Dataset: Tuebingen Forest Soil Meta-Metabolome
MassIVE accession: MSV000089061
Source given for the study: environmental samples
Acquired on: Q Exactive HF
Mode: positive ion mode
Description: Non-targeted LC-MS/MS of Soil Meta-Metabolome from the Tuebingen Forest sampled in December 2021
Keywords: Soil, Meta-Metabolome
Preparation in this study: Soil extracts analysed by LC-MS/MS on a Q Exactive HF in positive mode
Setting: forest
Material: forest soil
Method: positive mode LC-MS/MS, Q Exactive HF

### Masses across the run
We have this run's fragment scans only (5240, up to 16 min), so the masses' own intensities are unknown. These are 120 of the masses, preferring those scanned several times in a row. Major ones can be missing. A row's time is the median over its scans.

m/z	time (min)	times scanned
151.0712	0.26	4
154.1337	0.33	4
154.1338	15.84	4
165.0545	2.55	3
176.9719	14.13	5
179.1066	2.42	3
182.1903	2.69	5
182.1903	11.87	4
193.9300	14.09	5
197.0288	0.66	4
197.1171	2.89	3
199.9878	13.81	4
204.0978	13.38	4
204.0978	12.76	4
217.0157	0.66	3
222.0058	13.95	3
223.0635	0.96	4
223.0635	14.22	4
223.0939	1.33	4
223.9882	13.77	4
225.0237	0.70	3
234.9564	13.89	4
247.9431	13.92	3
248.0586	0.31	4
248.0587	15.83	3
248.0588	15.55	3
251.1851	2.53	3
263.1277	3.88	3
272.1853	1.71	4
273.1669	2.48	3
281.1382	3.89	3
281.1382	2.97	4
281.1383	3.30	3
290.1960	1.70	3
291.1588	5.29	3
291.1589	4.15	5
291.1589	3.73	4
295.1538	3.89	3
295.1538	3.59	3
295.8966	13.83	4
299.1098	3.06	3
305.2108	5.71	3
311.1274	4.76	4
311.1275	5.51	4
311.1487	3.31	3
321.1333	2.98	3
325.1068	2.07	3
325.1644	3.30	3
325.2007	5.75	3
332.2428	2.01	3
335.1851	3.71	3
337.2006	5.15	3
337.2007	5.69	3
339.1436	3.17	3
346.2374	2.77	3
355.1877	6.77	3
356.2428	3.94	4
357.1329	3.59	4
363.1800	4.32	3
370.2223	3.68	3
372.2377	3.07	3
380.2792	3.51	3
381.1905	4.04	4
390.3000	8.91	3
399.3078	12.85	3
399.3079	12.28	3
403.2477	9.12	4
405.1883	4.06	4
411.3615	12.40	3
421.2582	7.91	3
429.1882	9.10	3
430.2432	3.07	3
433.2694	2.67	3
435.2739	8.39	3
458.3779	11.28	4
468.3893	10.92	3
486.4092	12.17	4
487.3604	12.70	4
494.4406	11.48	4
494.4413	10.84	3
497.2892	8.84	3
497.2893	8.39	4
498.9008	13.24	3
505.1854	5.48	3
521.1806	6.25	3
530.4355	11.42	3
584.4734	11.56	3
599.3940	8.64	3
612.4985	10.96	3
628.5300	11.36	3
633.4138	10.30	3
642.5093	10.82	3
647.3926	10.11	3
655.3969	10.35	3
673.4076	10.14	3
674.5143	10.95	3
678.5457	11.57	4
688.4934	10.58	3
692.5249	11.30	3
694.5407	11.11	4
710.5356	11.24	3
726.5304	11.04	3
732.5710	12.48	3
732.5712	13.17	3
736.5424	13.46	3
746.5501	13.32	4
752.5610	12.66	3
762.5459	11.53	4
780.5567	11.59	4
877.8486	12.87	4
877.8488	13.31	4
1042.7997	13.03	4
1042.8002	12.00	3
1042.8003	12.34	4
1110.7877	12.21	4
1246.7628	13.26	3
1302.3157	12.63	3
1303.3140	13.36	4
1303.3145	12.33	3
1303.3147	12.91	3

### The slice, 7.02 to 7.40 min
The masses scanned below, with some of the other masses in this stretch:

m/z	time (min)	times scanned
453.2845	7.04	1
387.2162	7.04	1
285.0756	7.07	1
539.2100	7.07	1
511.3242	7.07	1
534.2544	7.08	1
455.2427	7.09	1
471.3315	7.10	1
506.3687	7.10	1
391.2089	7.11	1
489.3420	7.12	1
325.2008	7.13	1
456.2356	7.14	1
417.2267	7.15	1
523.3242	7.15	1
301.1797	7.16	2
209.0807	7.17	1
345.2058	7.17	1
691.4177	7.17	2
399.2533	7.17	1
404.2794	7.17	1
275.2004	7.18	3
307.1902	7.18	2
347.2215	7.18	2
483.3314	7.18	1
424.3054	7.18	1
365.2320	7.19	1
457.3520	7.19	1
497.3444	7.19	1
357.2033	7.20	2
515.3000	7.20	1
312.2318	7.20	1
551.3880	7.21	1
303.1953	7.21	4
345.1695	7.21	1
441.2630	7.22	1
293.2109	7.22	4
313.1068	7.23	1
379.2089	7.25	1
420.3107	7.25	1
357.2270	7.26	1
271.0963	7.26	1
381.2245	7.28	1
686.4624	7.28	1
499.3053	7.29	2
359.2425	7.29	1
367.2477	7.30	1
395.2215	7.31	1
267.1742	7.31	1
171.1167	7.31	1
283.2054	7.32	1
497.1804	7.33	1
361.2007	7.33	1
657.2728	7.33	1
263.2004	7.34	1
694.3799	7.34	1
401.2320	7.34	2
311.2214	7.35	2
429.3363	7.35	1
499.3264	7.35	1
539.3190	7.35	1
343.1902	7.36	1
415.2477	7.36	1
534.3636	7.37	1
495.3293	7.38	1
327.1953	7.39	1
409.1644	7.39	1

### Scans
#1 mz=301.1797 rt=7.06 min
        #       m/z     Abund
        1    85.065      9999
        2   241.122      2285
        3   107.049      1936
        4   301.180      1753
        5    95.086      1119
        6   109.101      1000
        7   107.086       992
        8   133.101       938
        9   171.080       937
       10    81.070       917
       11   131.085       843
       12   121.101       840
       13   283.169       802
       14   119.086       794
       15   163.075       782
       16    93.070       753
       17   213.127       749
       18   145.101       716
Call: Fragment formulas: 241.122 C16H17O2+, 107.049 C7H7O+, 85.065 C5H9O+. Ion formula C19H25O3+; adduct and structure open. Estimated probability 0.99.

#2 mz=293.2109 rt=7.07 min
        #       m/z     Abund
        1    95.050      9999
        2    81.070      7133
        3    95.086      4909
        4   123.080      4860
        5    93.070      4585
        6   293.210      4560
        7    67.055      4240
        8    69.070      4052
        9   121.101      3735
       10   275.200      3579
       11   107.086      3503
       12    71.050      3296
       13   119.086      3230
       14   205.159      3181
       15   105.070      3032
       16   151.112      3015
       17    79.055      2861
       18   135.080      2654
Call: Assigned ions: 95.086 C7H11+, 95.050 C6H7O+, 81.070 C6H9+. Ion formula C18H29O3+; adduct and structure open. Estimated probability 1.00.

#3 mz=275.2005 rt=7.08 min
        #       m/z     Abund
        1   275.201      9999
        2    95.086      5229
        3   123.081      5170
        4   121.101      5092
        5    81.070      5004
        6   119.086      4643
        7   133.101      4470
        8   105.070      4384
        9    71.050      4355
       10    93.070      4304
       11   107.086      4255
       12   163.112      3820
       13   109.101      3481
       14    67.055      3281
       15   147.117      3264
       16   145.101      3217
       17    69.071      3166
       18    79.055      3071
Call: Fragment formulas: 123.081 C8H11O+, 95.086 C7H11+. Ion formula C18H27O2+; adduct and structure open. Estimated probability 1.00.

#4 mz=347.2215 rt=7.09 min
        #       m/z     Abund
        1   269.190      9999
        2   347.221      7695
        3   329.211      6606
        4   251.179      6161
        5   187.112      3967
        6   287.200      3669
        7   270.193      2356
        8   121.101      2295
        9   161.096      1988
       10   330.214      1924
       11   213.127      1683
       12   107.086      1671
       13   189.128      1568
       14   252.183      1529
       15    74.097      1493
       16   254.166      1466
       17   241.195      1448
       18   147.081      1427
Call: Fragments: 329.211 C21H29O3+, 269.190 C19H25O+, 251.179 C19H23+, 187.112 C13H15O+. Likely formula C21H30O4 ([M+H]+, ion C21H31O4+). Estimated probability 0.99.

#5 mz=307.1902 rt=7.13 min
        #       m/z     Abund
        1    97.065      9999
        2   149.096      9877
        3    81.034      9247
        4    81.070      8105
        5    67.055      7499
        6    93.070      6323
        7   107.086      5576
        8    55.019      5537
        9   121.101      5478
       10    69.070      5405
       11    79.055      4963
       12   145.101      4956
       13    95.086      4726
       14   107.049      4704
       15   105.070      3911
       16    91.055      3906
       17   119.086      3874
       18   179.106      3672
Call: Fragments: 97.065 C6H9O+, 81.070 C6H9+, 81.034 C5H5O+. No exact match. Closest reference: FA 18:3;O2 ([M+H-H2O]+ 293.2111), shifted by +13.9793 (+O -H2). That gives C18H27O4+. Suggests CH2 oxidized to a carbonyl. The link is tentative.

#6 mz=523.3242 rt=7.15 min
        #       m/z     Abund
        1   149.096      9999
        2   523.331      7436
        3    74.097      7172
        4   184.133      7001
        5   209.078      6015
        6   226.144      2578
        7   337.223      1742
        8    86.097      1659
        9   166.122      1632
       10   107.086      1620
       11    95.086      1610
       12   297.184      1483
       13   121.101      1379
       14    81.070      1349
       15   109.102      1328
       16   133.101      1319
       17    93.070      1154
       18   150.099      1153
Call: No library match. Formula: undetermined. Fragments with one fitting formula: 166.122 C10H16NO+, 107.086 C8H11+, 95.086 C7H11+, 86.097 C5H12N+, 81.070 C6H9+. Often a marker: 86.097 (leucine or isoleucine immonium); isomers are possible.

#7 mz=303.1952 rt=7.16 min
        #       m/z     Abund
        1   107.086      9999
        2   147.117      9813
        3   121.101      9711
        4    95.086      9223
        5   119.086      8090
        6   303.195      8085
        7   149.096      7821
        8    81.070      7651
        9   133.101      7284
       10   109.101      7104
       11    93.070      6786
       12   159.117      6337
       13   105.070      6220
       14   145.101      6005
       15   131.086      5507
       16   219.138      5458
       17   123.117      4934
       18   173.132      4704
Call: Fragments: 119.086 C9H11+, 107.086 C8H11+, 95.086 C7H11+, 81.070 C6H9+. Ion formula C19H27O3+; adduct and structure open. Estimated probability 1.00.

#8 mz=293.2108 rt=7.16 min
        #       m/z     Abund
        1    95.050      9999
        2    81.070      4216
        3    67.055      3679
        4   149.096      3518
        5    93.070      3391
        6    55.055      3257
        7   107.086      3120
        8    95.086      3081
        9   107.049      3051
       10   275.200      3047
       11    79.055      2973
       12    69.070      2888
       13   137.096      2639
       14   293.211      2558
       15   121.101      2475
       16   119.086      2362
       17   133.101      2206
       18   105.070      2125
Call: Peaks explained: 95.050 C6H7O+, 93.070 C7H9+, 81.070 C6H9+, 67.055 C5H7+. Ion formula C18H29O3+; adduct and structure open. Estimated probability 1.00.

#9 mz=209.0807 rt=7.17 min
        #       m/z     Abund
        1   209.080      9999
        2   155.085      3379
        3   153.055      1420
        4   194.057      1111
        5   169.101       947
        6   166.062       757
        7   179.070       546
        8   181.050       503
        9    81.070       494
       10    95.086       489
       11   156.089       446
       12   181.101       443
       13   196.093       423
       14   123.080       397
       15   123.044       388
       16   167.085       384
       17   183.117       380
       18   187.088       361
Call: Assigned ions: 181.050 C9H9O4+, 179.070 C10H11O3+, 153.055 C8H9O3+, 81.070 C6H9+. Ion formula C11H13O4+; adduct and structure open.

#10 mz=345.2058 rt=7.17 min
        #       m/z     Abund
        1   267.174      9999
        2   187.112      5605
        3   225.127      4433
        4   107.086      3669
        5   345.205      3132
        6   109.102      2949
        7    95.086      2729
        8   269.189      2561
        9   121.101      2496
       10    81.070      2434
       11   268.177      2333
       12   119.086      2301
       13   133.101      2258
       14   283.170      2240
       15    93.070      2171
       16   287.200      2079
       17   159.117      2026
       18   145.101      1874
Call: Assigned product ions: 267.174 C19H23O+, 187.112 C13H15O+. Likely formula C21H28O4 ([M+H]+, ion C21H29O4+). Estimated probability 0.91.
Structure candidates for C21H28O4 [M+H]+, most likely first: COC(=O)C1(C)CCCC2(C)c3ccc(C(C)C)cc3C(=O)C(O)C12 19% | COC1c2cc(C(C)C)c(O)cc2C2(C)CCCC3(C)C(=O)OC1C32 5% | Methyl 15-hydroxy-7-oxodehydroabietate, COC(=O)C1(C)CCCC2(C)c3ccc(C(C)(C)O)cc3C(=O)CC12 4% | none of these 72%

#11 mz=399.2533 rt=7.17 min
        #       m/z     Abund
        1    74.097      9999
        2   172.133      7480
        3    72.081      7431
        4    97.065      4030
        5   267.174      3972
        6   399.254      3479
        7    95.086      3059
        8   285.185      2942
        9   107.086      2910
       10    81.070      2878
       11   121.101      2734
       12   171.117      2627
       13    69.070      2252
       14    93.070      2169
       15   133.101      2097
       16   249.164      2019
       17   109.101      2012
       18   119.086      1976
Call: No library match. Formula: undetermined. Fragments with one fitting formula: 172.133 C9H18NO2+, 107.086 C8H11+, 97.065 C6H9O+, 95.086 C7H11+, 81.070 C6H9+.

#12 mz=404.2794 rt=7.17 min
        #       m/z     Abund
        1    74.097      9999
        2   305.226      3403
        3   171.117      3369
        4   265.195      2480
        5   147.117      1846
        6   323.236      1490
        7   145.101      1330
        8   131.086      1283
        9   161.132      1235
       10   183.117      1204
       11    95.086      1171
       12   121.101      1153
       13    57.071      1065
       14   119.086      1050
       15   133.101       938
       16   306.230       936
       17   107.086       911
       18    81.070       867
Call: Assigned ions: 323.236 C23H31O+, 305.226 C23H29+, 161.132 C12H17+. Ion formula C24H38NO4+; adduct and structure open. Estimated probability 0.97.

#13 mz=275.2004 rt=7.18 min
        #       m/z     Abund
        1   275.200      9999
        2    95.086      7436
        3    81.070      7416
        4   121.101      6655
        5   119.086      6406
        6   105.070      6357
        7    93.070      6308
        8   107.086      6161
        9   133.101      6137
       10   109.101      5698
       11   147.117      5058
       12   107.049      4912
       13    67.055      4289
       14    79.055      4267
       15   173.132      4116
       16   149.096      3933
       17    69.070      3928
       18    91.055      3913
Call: Assigned product ions: 119.086 C9H11+, 95.086 C7H11+, 81.070 C6H9+. Ion formula C18H27O2+; adduct and structure open. Estimated probability 1.00. Likely class: Fatty Acyls.

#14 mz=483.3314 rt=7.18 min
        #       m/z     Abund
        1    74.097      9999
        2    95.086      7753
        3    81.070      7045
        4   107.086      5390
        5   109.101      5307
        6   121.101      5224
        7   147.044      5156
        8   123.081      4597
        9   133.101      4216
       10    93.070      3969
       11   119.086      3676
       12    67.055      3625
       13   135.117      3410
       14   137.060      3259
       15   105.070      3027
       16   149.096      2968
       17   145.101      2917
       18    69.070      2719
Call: Ion formula probably C27H47O7+. A better scan would help confirm this. Estimated probability 0.78.

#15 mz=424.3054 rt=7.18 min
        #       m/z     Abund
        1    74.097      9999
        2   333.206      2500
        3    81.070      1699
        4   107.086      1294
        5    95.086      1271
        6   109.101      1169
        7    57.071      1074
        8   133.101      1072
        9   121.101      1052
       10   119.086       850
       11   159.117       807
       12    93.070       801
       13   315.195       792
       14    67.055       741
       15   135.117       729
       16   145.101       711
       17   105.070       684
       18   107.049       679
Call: Assigned ions: 119.086 C9H11+, 109.101 C8H13+, 107.086 C8H11+, 95.086 C7H11+, 81.070 C6H9+, 57.071 C4H9+. Ion formula C24H42NO5+; adduct and structure open. Estimated probability 0.99.

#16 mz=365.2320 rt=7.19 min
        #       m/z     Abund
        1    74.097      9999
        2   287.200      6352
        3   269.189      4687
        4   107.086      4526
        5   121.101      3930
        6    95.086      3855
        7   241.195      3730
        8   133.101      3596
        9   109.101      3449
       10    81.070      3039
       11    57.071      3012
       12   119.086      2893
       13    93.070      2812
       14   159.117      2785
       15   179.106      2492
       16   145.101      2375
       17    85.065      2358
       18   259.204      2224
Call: Assigned product ions: 287.200 C19H27O2+, 269.189 C19H25O+, 241.195 C18H25+, 109.101 C8H13+, 107.086 C8H11+, 95.086 C7H11+. Likely formula C21H32O5 ([M+H]+, ion C21H33O5+). Estimated probability 0.88.

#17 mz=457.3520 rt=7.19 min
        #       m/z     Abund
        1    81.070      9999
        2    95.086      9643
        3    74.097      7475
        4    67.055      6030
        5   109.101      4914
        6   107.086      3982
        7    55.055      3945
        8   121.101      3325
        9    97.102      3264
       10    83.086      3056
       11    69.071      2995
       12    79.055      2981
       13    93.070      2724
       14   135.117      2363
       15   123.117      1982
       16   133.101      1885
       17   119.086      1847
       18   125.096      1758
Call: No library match. Formula: undetermined. Fragments with one fitting formula: 109.101 C8H13+, 107.086 C8H11+, 97.102 C7H13+, 95.086 C7H11+, 81.070 C6H9+.

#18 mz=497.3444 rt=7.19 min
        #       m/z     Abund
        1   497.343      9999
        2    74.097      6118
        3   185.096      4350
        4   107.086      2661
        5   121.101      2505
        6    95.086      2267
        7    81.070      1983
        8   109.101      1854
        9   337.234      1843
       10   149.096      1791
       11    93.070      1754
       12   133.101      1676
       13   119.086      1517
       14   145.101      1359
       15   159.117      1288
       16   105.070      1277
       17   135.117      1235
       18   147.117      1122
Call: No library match. Formula: undetermined. Fragments with one fitting formula: 109.101 C8H13+, 107.086 C8H11+, 95.086 C7H11+, 81.070 C6H9+, 74.097 C4H12N+.

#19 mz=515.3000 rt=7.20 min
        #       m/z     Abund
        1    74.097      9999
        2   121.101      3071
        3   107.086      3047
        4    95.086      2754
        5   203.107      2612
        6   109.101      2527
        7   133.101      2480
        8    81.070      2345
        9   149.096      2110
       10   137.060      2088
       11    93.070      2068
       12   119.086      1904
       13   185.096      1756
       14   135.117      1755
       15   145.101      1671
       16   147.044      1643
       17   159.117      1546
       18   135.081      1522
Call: Assigned product ions: 107.086 C8H11+, 95.086 C7H11+. Ion formula probably C30H43O7+. Estimated probability 0.82.

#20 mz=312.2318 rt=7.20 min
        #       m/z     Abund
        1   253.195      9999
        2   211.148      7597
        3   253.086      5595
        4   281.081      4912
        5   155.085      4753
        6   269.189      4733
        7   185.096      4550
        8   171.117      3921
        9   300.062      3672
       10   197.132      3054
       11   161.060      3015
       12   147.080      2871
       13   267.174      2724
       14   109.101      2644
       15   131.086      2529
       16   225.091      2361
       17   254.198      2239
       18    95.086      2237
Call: Ion formula C21H30NO+; adduct and structure open. A better scan would help confirm this. Estimated probability 0.92.

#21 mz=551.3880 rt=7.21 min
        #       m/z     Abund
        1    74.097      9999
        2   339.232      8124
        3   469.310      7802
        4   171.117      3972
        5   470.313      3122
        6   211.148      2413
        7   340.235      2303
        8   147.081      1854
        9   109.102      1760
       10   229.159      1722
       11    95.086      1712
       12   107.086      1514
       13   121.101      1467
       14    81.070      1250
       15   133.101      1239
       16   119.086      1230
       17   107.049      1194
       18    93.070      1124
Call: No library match. Formula: undetermined. Fragments with one fitting formula: 119.086 C9H11+, 109.102 C8H13+, 107.086 C8H11+, 95.086 C7H11+, 81.070 C6H9+.

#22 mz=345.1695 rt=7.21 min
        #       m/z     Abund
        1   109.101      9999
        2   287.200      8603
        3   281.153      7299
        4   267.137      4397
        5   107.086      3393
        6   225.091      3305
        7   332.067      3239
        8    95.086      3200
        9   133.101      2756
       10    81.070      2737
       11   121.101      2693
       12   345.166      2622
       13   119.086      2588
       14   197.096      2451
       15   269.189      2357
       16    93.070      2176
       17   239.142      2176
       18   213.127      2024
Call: Assigned ions: 281.153 C19H21O2+, 225.091 C15H13O2+, 109.101 C8H13+, 107.086 C8H11+, 95.086 C7H11+, 81.070 C6H9+. Likely formula C20H24O5 ([M+H]+, ion C20H25O5+). Estimated probability 0.83.

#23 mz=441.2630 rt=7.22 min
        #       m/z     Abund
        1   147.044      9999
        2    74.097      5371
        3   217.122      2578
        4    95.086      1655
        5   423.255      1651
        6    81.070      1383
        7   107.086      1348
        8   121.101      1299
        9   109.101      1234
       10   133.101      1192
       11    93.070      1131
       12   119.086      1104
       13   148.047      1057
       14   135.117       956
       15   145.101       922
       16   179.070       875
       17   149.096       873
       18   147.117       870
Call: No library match. Formula: undetermined. Fragments with one fitting formula: 119.086 C9H11+, 109.101 C8H13+, 107.086 C8H11+, 95.086 C7H11+, 93.070 C7H9+.

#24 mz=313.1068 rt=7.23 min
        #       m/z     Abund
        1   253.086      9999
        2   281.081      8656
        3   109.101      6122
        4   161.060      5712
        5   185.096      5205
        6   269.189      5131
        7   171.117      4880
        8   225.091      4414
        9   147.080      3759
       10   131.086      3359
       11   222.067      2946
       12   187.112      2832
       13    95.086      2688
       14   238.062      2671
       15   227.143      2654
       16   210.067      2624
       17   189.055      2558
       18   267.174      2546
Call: Fragment formulas: 281.081 C17H13O4+, 253.086 C16H13O3+, 225.091 C15H13O2+, 185.096 C13H13O+, 161.060 C10H9O2+, 95.086 C7H11+. Ion formula C18H17O5+; adduct and structure open. Estimated probability 1.00.

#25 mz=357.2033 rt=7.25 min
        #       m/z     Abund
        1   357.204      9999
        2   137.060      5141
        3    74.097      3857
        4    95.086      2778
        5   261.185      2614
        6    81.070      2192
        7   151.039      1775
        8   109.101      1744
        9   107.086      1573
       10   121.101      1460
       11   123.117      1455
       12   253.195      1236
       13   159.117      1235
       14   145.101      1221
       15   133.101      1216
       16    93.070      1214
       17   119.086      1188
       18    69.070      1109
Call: Fragments: 261.185 C17H25O2+, 151.039 C8H7O3+, 137.060 C8H9O2+, 109.101 C8H13+, 95.086 C7H11+, 81.070 C6H9+. Likely formula C20H30O4 ([M+Na]+, ion C20H30NaO4+). Estimated probability 0.96.

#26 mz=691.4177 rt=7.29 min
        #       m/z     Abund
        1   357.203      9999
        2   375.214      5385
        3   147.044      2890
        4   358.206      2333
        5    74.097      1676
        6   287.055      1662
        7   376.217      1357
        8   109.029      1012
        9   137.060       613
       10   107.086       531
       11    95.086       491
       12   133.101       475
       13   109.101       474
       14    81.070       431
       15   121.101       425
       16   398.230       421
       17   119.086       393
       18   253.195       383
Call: Comes out with scan 25, and together they fit one molecule, C20H30O4, as [M+Na]+ there and [2M+Na]+ here. That would make the ion C40H60NaO8+.

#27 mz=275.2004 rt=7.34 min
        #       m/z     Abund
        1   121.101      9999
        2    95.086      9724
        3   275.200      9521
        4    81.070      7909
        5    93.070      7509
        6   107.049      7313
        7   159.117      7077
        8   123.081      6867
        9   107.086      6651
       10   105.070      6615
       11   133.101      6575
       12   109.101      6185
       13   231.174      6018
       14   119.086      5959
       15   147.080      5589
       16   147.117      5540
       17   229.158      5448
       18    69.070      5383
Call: Fragments: 95.086 C7H11+, 93.070 C7H9+, 81.070 C6H9+. Ion formula C18H27O2+; adduct and structure open. Estimated probability 1.00.

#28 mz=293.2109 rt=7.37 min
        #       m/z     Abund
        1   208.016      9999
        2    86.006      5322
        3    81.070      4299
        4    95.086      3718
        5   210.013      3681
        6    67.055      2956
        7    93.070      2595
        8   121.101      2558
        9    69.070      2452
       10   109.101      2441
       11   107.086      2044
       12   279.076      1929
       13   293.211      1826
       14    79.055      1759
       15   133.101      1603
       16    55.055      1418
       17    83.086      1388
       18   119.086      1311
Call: Assigned ions: 95.086 C7H11+, 81.070 C6H9+, 67.055 C5H7+. Ion formula C18H29O3+; adduct and structure open. Estimated probability 0.97.

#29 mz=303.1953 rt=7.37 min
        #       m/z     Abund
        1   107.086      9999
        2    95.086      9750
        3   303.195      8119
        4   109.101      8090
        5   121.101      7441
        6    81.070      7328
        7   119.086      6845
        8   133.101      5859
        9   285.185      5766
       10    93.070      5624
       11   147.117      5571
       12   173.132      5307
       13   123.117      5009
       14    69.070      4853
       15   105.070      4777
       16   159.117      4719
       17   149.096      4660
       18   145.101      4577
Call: Assigned ions: 107.086 C8H11+, 95.086 C7H11+. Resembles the [M+H-H2O]+ spectrum of 7-hydroxy-10-(hydroxymethyl)-4,8,11,15-tetramethylbicyclo[11.2.0]pentadeca-4,8,14-trien-6-one (CC1=CC(=O)C(O)C(C)=CC(CO)C(C)CC2C=C(C)C2CC1, m/z 301.2162); the precursor differs by +O -CH2. Ion formula C19H27O3+. The formula is firmer than the structure.

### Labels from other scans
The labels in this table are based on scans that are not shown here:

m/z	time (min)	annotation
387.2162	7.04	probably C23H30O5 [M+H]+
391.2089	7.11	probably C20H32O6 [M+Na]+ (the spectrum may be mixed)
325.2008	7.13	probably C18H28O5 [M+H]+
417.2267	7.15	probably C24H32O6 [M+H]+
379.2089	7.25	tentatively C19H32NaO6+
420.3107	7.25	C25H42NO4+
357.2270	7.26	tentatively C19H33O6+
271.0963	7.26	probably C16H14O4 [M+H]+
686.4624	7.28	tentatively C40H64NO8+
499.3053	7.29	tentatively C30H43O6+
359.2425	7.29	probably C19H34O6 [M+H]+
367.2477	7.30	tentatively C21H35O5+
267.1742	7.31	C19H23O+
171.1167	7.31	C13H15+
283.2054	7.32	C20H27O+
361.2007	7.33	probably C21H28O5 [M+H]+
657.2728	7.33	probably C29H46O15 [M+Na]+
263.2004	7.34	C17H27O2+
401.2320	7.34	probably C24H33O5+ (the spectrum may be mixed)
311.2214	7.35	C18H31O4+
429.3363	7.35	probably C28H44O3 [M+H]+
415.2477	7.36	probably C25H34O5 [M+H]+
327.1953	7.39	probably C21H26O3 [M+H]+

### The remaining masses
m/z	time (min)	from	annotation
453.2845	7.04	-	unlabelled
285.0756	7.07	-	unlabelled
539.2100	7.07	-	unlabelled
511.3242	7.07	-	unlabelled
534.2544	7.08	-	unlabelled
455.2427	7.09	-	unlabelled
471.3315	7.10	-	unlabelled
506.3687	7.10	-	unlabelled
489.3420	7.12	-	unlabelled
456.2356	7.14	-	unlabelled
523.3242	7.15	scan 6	unlabelled
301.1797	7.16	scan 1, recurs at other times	C19H25O3+ (perhaps background, or a peak's tail)
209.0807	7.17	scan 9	probably C11H13O4+
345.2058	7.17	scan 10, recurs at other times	probably C21H28O4 [M+H]+ (perhaps background, or a peak's tail)
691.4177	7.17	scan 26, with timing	probably [2M+Na]+ of the molecule that gives 357.2033 (C20H30O4)
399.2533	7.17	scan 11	unlabelled
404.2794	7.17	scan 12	C24H38NO4+
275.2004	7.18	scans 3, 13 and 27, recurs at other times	C18H27O2+ (perhaps background, or a peak's tail)
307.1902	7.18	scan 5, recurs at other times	C18H27O4+ (perhaps background, or a peak's tail)
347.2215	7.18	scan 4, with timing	probably [M+H-H2O]+ of the molecule that gives 365.2320 (C21H32O5)
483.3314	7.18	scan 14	tentatively C27H47O7+
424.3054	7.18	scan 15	C24H42NO5+
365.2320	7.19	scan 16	probably C21H32O5 [M+H]+
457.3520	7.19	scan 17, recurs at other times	unlabelled (perhaps background, or a peak's tail)
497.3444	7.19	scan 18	unlabelled
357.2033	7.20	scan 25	probably C20H30O4 [M+Na]+
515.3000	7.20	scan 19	tentatively C30H43O7+
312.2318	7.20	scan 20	probably C21H30NO+
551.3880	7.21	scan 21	unlabelled
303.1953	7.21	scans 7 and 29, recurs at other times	C19H27O3+ (perhaps background, or a peak's tail)
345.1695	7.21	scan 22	probably C20H24O5 [M+H]+
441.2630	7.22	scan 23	unlabelled
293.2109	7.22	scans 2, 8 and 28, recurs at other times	C18H29O3+ (perhaps background, or a peak's tail)
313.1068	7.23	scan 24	C18H17O5+
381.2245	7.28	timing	probably [M+Na]+ of the molecule that gives 359.2425 (C19H34O6)
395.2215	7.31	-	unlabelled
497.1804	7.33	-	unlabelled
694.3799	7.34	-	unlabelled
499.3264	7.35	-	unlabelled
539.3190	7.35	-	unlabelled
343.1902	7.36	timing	probably [M+H-H2O]+ of the molecule that gives 361.2007 (C21H28O5)
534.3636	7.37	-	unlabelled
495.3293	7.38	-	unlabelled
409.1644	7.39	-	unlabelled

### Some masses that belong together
- At 7.19 min, 2 masses probably come from one molecule, C21H32O5: 365.2320 [M+H]+ and 347.2215 [M+H-H2O]+.
- At 7.20 min, 2 masses probably come from one molecule, C20H30O4: 357.2033 [M+Na]+ and 691.4177 [2M+Na]+.
- At 7.29 min, 2 masses probably come from one molecule, C19H34O6: 359.2425 [M+H]+ and 381.2245 [M+Na]+.
- At 7.33 min, 2 masses probably come from one molecule, C21H28O5: 361.2007 [M+H]+ and 343.1902 [M+H-H2O]+.